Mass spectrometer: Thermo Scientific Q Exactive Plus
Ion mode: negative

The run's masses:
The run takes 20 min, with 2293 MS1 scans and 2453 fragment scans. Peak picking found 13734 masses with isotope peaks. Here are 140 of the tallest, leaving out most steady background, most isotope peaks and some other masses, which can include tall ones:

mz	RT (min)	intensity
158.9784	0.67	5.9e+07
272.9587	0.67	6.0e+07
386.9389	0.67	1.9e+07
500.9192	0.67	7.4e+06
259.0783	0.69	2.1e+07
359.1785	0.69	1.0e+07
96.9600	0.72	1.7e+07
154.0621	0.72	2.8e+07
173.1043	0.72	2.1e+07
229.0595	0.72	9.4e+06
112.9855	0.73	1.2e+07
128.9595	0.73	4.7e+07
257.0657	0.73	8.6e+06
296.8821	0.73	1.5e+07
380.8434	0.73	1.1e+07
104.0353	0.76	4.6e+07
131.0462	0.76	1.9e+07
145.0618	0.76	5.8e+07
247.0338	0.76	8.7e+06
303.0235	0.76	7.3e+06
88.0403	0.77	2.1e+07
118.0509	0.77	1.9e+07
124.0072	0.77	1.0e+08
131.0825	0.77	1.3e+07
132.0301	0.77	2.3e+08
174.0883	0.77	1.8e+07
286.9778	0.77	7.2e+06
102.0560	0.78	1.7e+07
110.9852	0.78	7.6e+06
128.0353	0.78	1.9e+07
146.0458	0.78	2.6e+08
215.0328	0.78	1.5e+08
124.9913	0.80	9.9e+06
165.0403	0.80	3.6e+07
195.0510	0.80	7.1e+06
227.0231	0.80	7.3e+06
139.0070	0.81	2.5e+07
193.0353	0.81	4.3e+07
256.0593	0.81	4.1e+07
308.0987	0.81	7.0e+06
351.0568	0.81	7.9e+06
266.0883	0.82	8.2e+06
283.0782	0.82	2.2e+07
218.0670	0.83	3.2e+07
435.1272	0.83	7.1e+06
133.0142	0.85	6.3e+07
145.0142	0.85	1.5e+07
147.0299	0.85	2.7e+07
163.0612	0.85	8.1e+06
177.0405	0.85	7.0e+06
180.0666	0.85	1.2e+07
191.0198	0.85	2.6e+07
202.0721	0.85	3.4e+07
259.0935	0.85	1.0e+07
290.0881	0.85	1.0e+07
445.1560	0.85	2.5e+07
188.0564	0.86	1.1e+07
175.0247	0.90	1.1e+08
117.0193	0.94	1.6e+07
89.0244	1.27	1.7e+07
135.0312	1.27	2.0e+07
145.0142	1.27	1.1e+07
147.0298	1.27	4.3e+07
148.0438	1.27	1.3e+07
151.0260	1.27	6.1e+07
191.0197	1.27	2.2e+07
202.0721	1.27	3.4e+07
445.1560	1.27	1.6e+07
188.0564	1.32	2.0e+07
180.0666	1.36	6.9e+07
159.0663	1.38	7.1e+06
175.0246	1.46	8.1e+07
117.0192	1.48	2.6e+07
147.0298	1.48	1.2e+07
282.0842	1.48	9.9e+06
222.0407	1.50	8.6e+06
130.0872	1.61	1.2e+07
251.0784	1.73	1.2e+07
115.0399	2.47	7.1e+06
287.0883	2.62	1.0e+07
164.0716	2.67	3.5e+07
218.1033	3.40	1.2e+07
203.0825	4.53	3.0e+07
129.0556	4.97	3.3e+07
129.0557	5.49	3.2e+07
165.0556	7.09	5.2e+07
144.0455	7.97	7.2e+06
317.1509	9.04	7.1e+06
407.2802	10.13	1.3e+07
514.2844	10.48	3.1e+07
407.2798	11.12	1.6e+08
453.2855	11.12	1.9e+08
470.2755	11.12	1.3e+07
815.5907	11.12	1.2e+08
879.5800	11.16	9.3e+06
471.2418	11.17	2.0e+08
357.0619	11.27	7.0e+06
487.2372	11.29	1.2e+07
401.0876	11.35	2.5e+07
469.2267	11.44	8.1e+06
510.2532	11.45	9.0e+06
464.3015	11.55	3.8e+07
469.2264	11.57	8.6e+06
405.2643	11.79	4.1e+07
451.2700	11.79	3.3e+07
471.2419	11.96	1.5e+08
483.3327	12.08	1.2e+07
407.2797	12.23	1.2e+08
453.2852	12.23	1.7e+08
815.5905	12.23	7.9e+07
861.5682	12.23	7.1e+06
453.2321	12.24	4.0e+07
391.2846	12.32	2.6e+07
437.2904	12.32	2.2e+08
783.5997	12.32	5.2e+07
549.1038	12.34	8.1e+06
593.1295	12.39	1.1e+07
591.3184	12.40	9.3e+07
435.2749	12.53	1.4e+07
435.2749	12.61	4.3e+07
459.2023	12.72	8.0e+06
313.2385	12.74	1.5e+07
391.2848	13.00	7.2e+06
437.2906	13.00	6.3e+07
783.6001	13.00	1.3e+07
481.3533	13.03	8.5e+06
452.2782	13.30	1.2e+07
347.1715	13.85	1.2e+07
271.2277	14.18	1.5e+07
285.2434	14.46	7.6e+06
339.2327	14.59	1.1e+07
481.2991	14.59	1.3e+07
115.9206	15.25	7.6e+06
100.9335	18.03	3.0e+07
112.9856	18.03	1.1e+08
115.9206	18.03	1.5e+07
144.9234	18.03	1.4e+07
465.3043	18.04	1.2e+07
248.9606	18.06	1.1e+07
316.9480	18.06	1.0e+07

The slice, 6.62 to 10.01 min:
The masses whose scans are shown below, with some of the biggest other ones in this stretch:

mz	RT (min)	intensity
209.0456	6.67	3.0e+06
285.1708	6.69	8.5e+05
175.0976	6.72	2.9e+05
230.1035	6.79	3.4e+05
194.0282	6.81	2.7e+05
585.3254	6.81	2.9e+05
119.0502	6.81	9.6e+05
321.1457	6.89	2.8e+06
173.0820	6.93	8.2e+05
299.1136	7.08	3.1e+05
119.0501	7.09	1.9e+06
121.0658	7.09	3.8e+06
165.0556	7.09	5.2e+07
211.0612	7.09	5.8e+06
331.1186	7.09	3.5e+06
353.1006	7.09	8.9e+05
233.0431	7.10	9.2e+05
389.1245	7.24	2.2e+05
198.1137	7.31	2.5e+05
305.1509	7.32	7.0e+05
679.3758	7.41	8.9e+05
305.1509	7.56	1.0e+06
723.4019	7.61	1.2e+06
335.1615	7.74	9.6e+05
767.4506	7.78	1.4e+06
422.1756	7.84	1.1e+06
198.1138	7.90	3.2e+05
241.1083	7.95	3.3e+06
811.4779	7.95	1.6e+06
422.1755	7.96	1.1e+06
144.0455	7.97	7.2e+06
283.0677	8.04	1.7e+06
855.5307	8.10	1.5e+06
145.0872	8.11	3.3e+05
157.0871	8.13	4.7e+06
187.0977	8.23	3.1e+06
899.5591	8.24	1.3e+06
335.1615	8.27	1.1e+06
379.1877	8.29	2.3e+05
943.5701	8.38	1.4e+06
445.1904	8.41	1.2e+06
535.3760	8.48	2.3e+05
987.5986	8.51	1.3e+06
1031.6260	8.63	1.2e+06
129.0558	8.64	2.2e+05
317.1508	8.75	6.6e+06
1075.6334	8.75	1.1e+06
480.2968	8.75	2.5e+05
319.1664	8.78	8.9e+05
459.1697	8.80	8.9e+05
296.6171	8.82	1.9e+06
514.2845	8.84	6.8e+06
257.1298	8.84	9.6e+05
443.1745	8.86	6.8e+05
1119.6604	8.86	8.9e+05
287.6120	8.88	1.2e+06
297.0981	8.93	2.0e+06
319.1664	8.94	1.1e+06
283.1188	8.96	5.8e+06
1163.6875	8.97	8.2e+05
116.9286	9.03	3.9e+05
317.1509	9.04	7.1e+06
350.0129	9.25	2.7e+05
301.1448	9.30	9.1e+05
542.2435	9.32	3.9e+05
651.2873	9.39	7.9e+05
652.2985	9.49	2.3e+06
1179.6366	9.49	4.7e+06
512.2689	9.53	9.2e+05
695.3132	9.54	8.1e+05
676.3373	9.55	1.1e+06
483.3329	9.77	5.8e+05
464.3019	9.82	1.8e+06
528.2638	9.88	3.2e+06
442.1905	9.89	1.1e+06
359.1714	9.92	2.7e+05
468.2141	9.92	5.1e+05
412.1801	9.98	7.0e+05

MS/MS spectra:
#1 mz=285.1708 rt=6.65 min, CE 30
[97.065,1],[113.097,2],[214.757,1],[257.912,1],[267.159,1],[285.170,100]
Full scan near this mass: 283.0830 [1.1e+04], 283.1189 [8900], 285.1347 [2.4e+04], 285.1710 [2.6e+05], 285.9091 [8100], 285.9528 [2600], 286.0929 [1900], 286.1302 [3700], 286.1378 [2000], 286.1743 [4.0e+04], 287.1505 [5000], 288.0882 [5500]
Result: The ion is C15H25O5-.
Annotated peaks: 97.065 C6H9O-; 113.097 C7H13O-; 267.159 C15H23O4-; 285.170 C15H25O5- (precursor)

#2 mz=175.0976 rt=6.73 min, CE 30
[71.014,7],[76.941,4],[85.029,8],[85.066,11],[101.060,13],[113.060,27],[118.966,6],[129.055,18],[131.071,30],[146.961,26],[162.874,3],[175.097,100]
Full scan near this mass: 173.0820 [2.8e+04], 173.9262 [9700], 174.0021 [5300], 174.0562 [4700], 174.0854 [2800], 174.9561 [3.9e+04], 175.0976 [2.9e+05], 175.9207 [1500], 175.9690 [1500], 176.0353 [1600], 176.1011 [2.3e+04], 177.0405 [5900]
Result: The ion is C8H15O4-.
Annotated peaks: 71.014 C3H3O2-; 85.029 C4H5O2-; 85.066 C5H9O-; 101.060 C5H9O2-; 113.060 C6H9O2-; 129.055 C6H9O3-; 131.071 C6H11O3-; 175.097 C8H15O4- (precursor)

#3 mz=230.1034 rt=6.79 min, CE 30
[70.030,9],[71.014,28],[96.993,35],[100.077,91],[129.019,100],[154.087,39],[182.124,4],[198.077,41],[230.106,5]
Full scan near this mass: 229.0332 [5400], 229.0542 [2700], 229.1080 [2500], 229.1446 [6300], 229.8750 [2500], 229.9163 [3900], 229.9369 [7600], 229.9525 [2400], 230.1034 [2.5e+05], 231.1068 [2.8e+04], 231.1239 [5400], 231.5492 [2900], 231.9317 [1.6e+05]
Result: The ion is C10H16NO5-.
Annotated peaks: 70.030 C3H4NO-; 71.014 C3H3O2-; 96.993 C4HO3-; 100.077 C5H10NO-; 129.019 C5H5O4-; 154.087 C8H12NO2-; 198.077 C9H12NO4-; 230.106 C10H16NO5- (precursor)

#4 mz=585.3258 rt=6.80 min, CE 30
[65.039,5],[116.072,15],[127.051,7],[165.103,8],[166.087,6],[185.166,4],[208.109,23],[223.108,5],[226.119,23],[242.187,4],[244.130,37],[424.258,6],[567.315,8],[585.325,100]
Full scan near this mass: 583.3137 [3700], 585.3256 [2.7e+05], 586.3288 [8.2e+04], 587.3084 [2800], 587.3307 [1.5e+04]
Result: Likely formula C26H46N6O9 ([M-H]-, ion C26H45N6O9-). Likely class: Carboxylic acids and derivatives.
Annotated peaks: 65.039 C5H5-; 116.072 C5H10NO2-; 127.051 C5H7N2O2-; 165.103 C9H13N2O-; 166.087 C9H12NO2-; 185.166 C10H21N2O-; 208.109 C10H14N3O2-; 223.108 C11H15N2O3-; 226.119 C10H16N3O3-; 242.187 C12H24N3O2-; 244.130 C10H18N3O4-; 567.315 C26H43N6O8-; 585.325 C26H45N6O9- (precursor)

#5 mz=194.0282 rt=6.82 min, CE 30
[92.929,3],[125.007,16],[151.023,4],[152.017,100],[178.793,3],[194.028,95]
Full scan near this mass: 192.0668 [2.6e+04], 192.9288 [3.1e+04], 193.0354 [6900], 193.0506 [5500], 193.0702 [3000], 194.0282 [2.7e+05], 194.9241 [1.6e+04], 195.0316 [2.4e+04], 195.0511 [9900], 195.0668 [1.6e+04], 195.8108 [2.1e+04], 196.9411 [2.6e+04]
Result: Likely formula C9H9NO2S ([M-H]-, ion C9H8NO2S-).
Annotated peaks: 125.007 C6H5OS-; 152.017 C7H6NOS-; 194.028 C9H8NO2S- (precursor)

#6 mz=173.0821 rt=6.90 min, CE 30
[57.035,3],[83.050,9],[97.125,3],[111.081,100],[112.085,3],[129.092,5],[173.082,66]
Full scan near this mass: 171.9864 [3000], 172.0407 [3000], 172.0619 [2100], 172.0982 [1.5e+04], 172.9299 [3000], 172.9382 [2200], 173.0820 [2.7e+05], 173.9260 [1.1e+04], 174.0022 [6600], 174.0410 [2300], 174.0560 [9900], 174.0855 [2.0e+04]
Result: Neutral formula C8H14O4 ([M-H]-); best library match Suberic acid, SMILES OC(=O)CCCCCCC(=O)O. In shorthand, FA 8:1;O2.
Annotated peaks: 57.035 C3H5O-; 83.050 C5H7O-; 111.081 C7H11O-; 129.092 C7H13O2-; 173.082 C8H13O4- (precursor)

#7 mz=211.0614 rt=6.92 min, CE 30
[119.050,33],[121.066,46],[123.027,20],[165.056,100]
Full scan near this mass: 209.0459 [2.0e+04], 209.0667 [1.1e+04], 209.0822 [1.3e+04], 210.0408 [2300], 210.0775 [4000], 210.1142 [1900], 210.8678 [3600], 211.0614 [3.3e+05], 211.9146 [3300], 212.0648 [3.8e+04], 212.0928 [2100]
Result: The ion is C10H11O5-.
Annotated peaks: 119.050 C8H7O-; 121.066 C8H9O-; 165.056 C9H9O3-

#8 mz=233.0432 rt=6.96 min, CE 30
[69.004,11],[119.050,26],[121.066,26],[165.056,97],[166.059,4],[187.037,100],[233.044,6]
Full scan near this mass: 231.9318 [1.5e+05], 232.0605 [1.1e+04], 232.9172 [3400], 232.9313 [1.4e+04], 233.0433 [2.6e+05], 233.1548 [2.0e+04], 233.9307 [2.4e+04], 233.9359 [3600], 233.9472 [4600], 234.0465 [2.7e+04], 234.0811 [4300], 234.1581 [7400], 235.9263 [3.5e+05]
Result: Elutes with scan 7, and the two masses fit one molecule, C9H10O3, as [M+HCOO]- there and [M-H+HCOONa]- here. So this ion is probably C10H10NaO5-.
Annotated peaks: 119.050 C8H7O-; 121.066 C8H9O-; 165.056 C9H9O3-; 187.037 C9H8NaO3-; 233.044 C10H10NaO5- (precursor)

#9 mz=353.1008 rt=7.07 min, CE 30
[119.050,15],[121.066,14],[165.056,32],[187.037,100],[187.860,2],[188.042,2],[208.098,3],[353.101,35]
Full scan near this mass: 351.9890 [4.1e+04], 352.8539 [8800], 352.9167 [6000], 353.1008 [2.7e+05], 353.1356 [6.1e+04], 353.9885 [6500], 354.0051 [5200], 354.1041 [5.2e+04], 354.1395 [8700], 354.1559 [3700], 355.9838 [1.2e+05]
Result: Comes out with scan 7, and the two masses fit one molecule, C9H10O3, as [M+HCOO]- there and [2M+Na-2H]- here. So this ion is probably C18H18NaO6-.
Annotated peaks: 119.050 C8H7O-; 121.066 C8H9O-; 165.056 C9H9O3-; 187.037 C9H8NaO3-; 353.101 C18H18NaO6- (precursor)

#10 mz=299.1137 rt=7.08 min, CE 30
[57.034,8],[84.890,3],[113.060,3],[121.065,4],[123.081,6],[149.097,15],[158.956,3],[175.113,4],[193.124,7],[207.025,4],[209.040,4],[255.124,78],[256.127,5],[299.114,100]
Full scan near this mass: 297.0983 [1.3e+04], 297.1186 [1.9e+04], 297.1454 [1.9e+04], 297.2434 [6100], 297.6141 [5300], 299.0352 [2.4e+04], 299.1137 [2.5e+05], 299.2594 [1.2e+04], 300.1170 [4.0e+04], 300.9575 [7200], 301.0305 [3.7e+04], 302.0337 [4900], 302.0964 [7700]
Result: Likely formula C14H20O7 ([M-H]-, ion C14H19O7-).
Annotated peaks: 57.034 C3H5O-; 121.065 C8H9O-; 123.081 C8H11O-; 149.097 C10H13O-; 175.113 C12H15O-; 193.124 C12H17O2-; 255.124 C13H19O5-; 299.114 C14H19O7- (precursor)

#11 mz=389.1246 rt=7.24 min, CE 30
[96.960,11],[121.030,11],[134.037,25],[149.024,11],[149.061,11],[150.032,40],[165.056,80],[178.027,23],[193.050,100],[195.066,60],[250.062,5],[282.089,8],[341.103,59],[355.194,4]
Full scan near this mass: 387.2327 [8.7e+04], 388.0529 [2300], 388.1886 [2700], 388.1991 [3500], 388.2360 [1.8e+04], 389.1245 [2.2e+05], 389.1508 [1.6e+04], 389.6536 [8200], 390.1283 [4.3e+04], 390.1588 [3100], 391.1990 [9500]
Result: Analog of 3-methoxy-4-[2-methoxy-4-(1,2,3-trihydroxypropyl)phenoxy]benzoic acid (COc1cc(C(=O)O)ccc1Oc1ccc(C(O)C(O)CO)cc1OC); mass difference +26.0157, +C2H2. Formula C20H22O8, [M-H]-. Probably C2H2 more (two carbons and a double bond); the site is not known. Treat the relationship as a lead only.
Annotated peaks: 121.030 C7H5O2-; 134.037 C8H6O2-•; 149.024 C8H5O3-; 149.061 C9H9O2-; 150.032 C8H6O3-•; 165.056 C9H9O3-; 178.027 C9H6O4-•; 193.050 C10H9O4-; 195.066 C10H11O4-; 341.103 C19H17O6-

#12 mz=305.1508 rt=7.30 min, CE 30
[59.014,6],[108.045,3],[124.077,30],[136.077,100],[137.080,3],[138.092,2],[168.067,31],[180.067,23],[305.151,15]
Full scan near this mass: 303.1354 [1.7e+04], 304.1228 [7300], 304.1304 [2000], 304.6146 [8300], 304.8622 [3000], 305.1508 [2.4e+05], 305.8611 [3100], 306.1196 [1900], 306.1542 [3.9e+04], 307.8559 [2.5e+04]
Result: The ion is C16H21N2O4-.
Annotated peaks: 59.014 C2H3O2-; 124.077 C7H10NO-; 136.077 C8H10NO-; 168.067 C8H10NO3-; 180.067 C9H10NO3-; 305.151 C16H21N2O4- (precursor)

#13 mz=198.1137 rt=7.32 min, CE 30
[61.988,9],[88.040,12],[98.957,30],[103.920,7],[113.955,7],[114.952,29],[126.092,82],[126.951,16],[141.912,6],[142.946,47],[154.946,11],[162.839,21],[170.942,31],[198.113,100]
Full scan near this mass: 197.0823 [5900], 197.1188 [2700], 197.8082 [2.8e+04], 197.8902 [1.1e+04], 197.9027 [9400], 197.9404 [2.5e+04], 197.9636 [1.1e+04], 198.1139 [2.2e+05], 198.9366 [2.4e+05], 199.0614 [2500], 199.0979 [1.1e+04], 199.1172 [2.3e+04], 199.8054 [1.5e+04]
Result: The ion is C10H16NO3-.

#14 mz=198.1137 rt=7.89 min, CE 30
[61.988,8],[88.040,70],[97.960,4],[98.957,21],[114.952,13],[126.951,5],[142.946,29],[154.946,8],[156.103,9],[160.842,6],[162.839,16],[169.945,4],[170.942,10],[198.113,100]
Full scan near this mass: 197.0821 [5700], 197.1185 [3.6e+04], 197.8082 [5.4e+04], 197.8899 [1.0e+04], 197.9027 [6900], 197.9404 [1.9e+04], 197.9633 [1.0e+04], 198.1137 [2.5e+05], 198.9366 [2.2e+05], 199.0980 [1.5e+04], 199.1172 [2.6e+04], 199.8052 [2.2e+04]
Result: Mass differences fit C2H2O to 156.103.

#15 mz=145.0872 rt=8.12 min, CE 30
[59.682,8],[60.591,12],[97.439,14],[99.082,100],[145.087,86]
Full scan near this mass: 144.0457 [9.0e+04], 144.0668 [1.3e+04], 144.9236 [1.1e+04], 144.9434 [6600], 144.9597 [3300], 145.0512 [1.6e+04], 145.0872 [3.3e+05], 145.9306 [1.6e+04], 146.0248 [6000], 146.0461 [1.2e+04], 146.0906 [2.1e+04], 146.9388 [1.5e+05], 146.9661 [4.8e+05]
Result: The ion is C7H13O3-. A better scan would help confirm this.
Annotated peaks: 99.082 C6H11O-; 145.087 C7H13O3- (precursor)

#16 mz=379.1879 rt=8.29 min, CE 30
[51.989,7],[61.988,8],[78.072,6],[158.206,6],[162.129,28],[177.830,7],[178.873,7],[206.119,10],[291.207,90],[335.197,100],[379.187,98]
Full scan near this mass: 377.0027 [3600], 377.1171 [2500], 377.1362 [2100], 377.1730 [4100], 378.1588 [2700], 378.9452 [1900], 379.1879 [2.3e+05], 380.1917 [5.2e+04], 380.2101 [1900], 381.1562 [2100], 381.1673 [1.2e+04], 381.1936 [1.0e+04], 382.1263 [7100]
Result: Mass differences fit CO2 to 335.197. Ranked ion formulas (unconfirmed): C19H27N2O6-, score 0.57. The first would be C19H28N2O6 as [M-H]-. Under C19H27N2O6-: fragments: 335.197 C18H27N2O4-, 291.207 C17H27N2O2-, 162.129 C11H16N-.

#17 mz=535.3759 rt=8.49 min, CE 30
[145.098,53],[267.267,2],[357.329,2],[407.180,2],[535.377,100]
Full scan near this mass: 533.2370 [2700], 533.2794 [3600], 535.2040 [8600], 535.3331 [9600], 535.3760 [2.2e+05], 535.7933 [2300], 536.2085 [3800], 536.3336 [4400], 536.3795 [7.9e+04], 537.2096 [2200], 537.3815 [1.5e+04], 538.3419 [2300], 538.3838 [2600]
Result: [M-H]- of C30H52N2O6; a weak lead is Lys-CA, CC(CCC(=O)NC(CCCCN)C(=O)O)C1CCC2C3C(O)CC4CC(O)CCC4(C)C3CC(O)C12C or something close to it.
Annotated peaks: 145.098 C6H13N2O2-; 535.377 C30H51N2O6- (precursor)
Candidates for C30H52N2O6 [M-H]-, with the chance of each: 0.42 Lys-CA, CC(CCC(=O)NC(CCCCN)C(=O)O)C1CCC2C3C(O)CC4CC(O)CCC4(C)C3CC(O)C12C; 0.58 other

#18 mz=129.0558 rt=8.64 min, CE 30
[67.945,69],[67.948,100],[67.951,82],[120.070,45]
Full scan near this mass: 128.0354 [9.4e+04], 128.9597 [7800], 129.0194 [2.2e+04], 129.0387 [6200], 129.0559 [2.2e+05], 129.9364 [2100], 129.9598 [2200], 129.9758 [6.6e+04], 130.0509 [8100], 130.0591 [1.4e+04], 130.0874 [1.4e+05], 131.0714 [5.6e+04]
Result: The ion is C6H9O3-. Much of the strong signal is not assigned to this ion.

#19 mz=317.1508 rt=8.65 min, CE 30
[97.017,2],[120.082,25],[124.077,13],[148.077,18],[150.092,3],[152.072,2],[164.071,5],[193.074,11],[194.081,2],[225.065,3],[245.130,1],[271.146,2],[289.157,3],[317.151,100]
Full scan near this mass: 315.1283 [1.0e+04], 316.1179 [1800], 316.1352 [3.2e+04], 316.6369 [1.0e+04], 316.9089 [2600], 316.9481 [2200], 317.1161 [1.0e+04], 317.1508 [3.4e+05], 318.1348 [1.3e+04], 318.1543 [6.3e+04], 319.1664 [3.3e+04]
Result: Tentative composition C17H21N2O4-.
Annotated peaks: 120.082 C8H10N-; 124.077 C7H10NO-; 148.077 C9H10NO-; 150.092 C9H12NO-; 152.072 C8H10NO2-; 164.071 C9H10NO2-; 193.074 C10H11NO3-•; 194.081 C10H12NO3-; 245.130 C14H17N2O2-; 271.146 C16H19N2O2-; 317.151 C17H21N2O4- (precursor)

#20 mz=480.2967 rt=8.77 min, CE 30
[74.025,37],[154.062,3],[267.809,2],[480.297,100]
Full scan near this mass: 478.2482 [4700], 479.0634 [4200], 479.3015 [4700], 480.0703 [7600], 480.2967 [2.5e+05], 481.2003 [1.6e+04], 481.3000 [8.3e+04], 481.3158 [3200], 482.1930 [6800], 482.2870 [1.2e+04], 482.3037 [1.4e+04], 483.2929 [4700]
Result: Likely formula C26H43NO7 ([M-H]-, ion C26H42NO7-). Likely class: Steroids and steroid derivatives.
Annotated peaks: 74.025 C2H4NO2-; 480.297 C26H42NO7- (precursor)

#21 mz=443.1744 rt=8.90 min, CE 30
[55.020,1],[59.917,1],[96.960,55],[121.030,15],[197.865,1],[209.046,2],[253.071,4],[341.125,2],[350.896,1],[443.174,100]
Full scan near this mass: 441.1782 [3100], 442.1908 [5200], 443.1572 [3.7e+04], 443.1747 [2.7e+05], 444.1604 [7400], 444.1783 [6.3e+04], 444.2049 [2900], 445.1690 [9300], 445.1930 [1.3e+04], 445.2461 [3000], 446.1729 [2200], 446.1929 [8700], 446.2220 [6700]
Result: Ion C21H31O8S-; neutral C21H32O8S, RDBE 6; structure open.
Annotated peaks: 96.960 HO4S-; 121.030 C7H5O2-; 253.071 C12H13O6-; 341.125 C16H21O8-; 443.174 C21H31O8S- (precursor)

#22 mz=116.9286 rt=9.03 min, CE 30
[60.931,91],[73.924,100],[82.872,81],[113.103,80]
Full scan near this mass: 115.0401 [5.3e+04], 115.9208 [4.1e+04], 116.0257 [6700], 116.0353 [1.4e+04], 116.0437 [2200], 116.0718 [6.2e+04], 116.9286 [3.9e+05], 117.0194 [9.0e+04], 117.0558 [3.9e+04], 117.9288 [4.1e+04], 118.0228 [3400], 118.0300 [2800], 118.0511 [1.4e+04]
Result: Reads as inorganic or metal-containing ion.

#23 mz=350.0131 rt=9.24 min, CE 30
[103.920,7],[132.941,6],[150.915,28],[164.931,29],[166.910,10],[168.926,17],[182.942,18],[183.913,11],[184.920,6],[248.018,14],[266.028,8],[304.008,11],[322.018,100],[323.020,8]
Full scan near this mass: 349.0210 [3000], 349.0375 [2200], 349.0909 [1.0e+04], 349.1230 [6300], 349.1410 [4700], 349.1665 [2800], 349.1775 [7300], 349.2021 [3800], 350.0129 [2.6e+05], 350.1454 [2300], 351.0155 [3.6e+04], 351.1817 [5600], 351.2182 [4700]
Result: Reads as inorganic or metal-containing ion.

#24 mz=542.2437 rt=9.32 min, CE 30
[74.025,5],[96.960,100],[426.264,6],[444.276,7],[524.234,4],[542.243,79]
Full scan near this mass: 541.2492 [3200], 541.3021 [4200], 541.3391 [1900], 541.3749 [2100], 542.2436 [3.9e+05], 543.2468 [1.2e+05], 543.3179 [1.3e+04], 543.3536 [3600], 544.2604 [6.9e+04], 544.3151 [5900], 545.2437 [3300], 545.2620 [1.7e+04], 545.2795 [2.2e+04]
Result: Not annotated.

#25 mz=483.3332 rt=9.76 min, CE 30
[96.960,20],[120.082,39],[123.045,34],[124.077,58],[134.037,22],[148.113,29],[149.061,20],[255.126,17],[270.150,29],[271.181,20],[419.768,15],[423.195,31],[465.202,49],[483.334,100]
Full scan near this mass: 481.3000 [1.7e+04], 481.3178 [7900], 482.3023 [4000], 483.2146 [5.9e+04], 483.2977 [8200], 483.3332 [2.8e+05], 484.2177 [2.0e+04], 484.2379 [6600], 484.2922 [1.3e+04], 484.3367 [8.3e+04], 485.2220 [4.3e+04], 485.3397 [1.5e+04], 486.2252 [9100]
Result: Not annotated.

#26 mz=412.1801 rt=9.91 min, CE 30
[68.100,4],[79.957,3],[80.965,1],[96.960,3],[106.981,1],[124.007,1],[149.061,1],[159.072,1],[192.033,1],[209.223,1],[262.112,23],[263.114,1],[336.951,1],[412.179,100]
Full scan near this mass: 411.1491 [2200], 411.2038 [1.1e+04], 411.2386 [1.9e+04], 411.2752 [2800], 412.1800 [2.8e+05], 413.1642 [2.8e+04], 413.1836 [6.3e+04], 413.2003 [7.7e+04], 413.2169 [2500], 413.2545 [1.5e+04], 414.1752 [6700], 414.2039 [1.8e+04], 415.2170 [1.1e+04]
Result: Tentative composition C20H30NO6S-.
Annotated peaks: 80.965 HO3S-; 96.960 HO4S-; 106.981 C2H3O3S-; 192.033 C6H10NO4S-; 262.112 C11H20NO4S-; 412.179 C20H30NO6S- (precursor)
Candidates for C20H31NO6S [M-H]-, with the chance of each: 0.15 Cc1c(O)cc2c(c1C)OC(C)(CCCC(C)C(=O)NCCS(=O)(=O)O)CC2 (in silico); 0.85 other

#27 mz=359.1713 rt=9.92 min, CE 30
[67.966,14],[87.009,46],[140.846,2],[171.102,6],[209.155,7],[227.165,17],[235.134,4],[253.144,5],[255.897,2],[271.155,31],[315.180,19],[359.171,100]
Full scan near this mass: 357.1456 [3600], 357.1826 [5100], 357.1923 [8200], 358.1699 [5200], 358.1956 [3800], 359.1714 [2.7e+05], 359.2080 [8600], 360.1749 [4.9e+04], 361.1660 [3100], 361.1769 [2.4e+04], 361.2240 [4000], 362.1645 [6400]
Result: The ion is C17H27O8-.
Annotated peaks: 87.009 C3H3O3-; 171.102 C9H15O3-; 209.155 C13H21O2-; 227.165 C13H23O3-; 235.134 C14H19O3-; 253.144 C14H21O4-; 271.155 C14H23O5-; 315.180 C16H27O6-; 359.171 C17H27O8- (precursor)

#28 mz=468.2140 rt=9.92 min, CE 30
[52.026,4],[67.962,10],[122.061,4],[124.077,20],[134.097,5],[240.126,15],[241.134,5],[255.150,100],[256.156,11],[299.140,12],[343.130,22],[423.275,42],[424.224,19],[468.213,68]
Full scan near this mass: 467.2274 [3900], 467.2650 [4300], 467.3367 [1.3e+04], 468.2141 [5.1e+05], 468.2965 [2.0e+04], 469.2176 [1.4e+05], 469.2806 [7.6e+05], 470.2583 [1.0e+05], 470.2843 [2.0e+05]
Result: Likely formula C25H31N3O6 ([M-H]-, ion C25H30N3O6-).
Annotated peaks: 124.077 C7H10NO-; 134.097 C9H12N-; 240.126 C15H16N2O-•; 241.134 C15H17N2O-; 255.150 C16H19N2O-; 299.140 C17H19N2O3-; 343.130 C18H19N2O5-; 424.224 C24H30N3O4-; 468.213 C25H30N3O6- (precursor)

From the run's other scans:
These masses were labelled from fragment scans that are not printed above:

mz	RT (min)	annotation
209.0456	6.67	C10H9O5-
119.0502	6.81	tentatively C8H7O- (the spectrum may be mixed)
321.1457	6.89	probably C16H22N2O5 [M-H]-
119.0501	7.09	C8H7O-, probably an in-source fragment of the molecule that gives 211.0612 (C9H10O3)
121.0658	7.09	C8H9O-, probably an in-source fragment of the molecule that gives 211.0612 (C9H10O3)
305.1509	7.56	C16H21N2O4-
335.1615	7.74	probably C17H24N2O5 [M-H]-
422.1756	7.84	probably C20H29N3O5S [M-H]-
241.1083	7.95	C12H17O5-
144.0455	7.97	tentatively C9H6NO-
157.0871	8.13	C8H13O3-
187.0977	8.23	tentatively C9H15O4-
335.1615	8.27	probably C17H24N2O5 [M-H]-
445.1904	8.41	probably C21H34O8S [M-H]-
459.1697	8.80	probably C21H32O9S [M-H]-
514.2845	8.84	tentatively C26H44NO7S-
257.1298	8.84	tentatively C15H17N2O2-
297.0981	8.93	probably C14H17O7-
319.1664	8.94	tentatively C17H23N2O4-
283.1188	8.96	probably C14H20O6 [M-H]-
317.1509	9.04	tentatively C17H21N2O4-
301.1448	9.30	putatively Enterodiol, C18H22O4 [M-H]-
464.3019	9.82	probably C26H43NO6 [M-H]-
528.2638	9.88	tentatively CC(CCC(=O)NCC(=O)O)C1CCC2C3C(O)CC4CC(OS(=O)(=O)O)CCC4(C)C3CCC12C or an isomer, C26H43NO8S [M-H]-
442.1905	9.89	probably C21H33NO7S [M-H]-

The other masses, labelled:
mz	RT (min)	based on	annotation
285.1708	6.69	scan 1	C15H25O5-
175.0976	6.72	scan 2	C8H15O4-
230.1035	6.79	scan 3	C10H16NO5-
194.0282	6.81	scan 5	probably C9H9NO2S [M-H]-
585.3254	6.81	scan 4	probably C26H46N6O9 [M-H]-
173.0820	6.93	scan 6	putatively Suberic acid, C8H14O4 [M-H]-
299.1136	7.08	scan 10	probably C14H20O7 [M-H]-
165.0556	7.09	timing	probably [M-H]- of the molecule that gives 211.0612 (C9H10O3)
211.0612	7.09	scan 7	C10H11O5-, which with 165.0556, 233.0431, 331.1186, 353.1006, 119.0501 and 121.0658 fits [M+HCOO]- of C9H10O3
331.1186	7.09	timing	probably [2M-H]- of the molecule that gives 211.0612 (C9H10O3)
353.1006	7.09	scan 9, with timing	probably [2M+Na-2H]- of the molecule that gives 211.0612 (C9H10O3)
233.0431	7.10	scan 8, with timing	probably [M-H+HCOONa]- of the molecule that gives 211.0612 (C9H10O3)
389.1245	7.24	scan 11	probably C20H22O8 [M-H]-
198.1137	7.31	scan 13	probably C10H16NO3-
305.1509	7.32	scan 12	C16H21N2O4-
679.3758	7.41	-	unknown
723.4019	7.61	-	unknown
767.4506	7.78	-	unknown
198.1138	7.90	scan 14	unknown
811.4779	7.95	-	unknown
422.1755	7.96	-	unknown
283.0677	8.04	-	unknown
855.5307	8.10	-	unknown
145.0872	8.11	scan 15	probably C7H13O3-
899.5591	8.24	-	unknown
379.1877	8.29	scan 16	unknown
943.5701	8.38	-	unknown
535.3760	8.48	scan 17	tentatively Lys-CA or an isomer, C30H52N2O6 [M-H]-
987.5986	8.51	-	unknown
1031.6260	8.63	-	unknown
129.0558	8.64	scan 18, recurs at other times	probably C6H9O3- (the spectrum may be mixed) (perhaps background, or a peak's tail)
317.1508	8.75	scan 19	tentatively C17H21N2O4-
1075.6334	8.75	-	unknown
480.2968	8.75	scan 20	probably C26H43NO7 [M-H]-
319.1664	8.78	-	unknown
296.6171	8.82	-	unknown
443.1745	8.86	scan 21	C21H31O8S-
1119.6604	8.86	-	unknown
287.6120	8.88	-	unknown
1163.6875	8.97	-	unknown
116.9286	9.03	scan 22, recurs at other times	probably an inorganic or metal-containing ion (perhaps background, or a peak's tail)
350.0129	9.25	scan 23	probably an inorganic or metal-containing ion
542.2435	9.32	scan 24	unknown
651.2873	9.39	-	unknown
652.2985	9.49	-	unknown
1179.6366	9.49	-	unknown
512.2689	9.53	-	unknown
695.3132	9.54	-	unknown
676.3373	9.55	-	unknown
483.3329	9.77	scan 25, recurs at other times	unknown (perhaps background, or a peak's tail)
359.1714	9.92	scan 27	C17H27O8-
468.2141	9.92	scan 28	probably C25H31N3O6 [M-H]-
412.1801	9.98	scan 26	tentatively C20H30NO6S-

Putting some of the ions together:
- At 7.09 min, 7 masses probably come from one molecule, C9H10O3: 211.0612 [M+HCOO]-, 165.0556 [M-H]-, 233.0431 [M-H+HCOONa]-, 331.1186 [2M-H]-, 353.1006 [2M+Na-2H]-, 119.0501 fragment and 121.0658 fragment.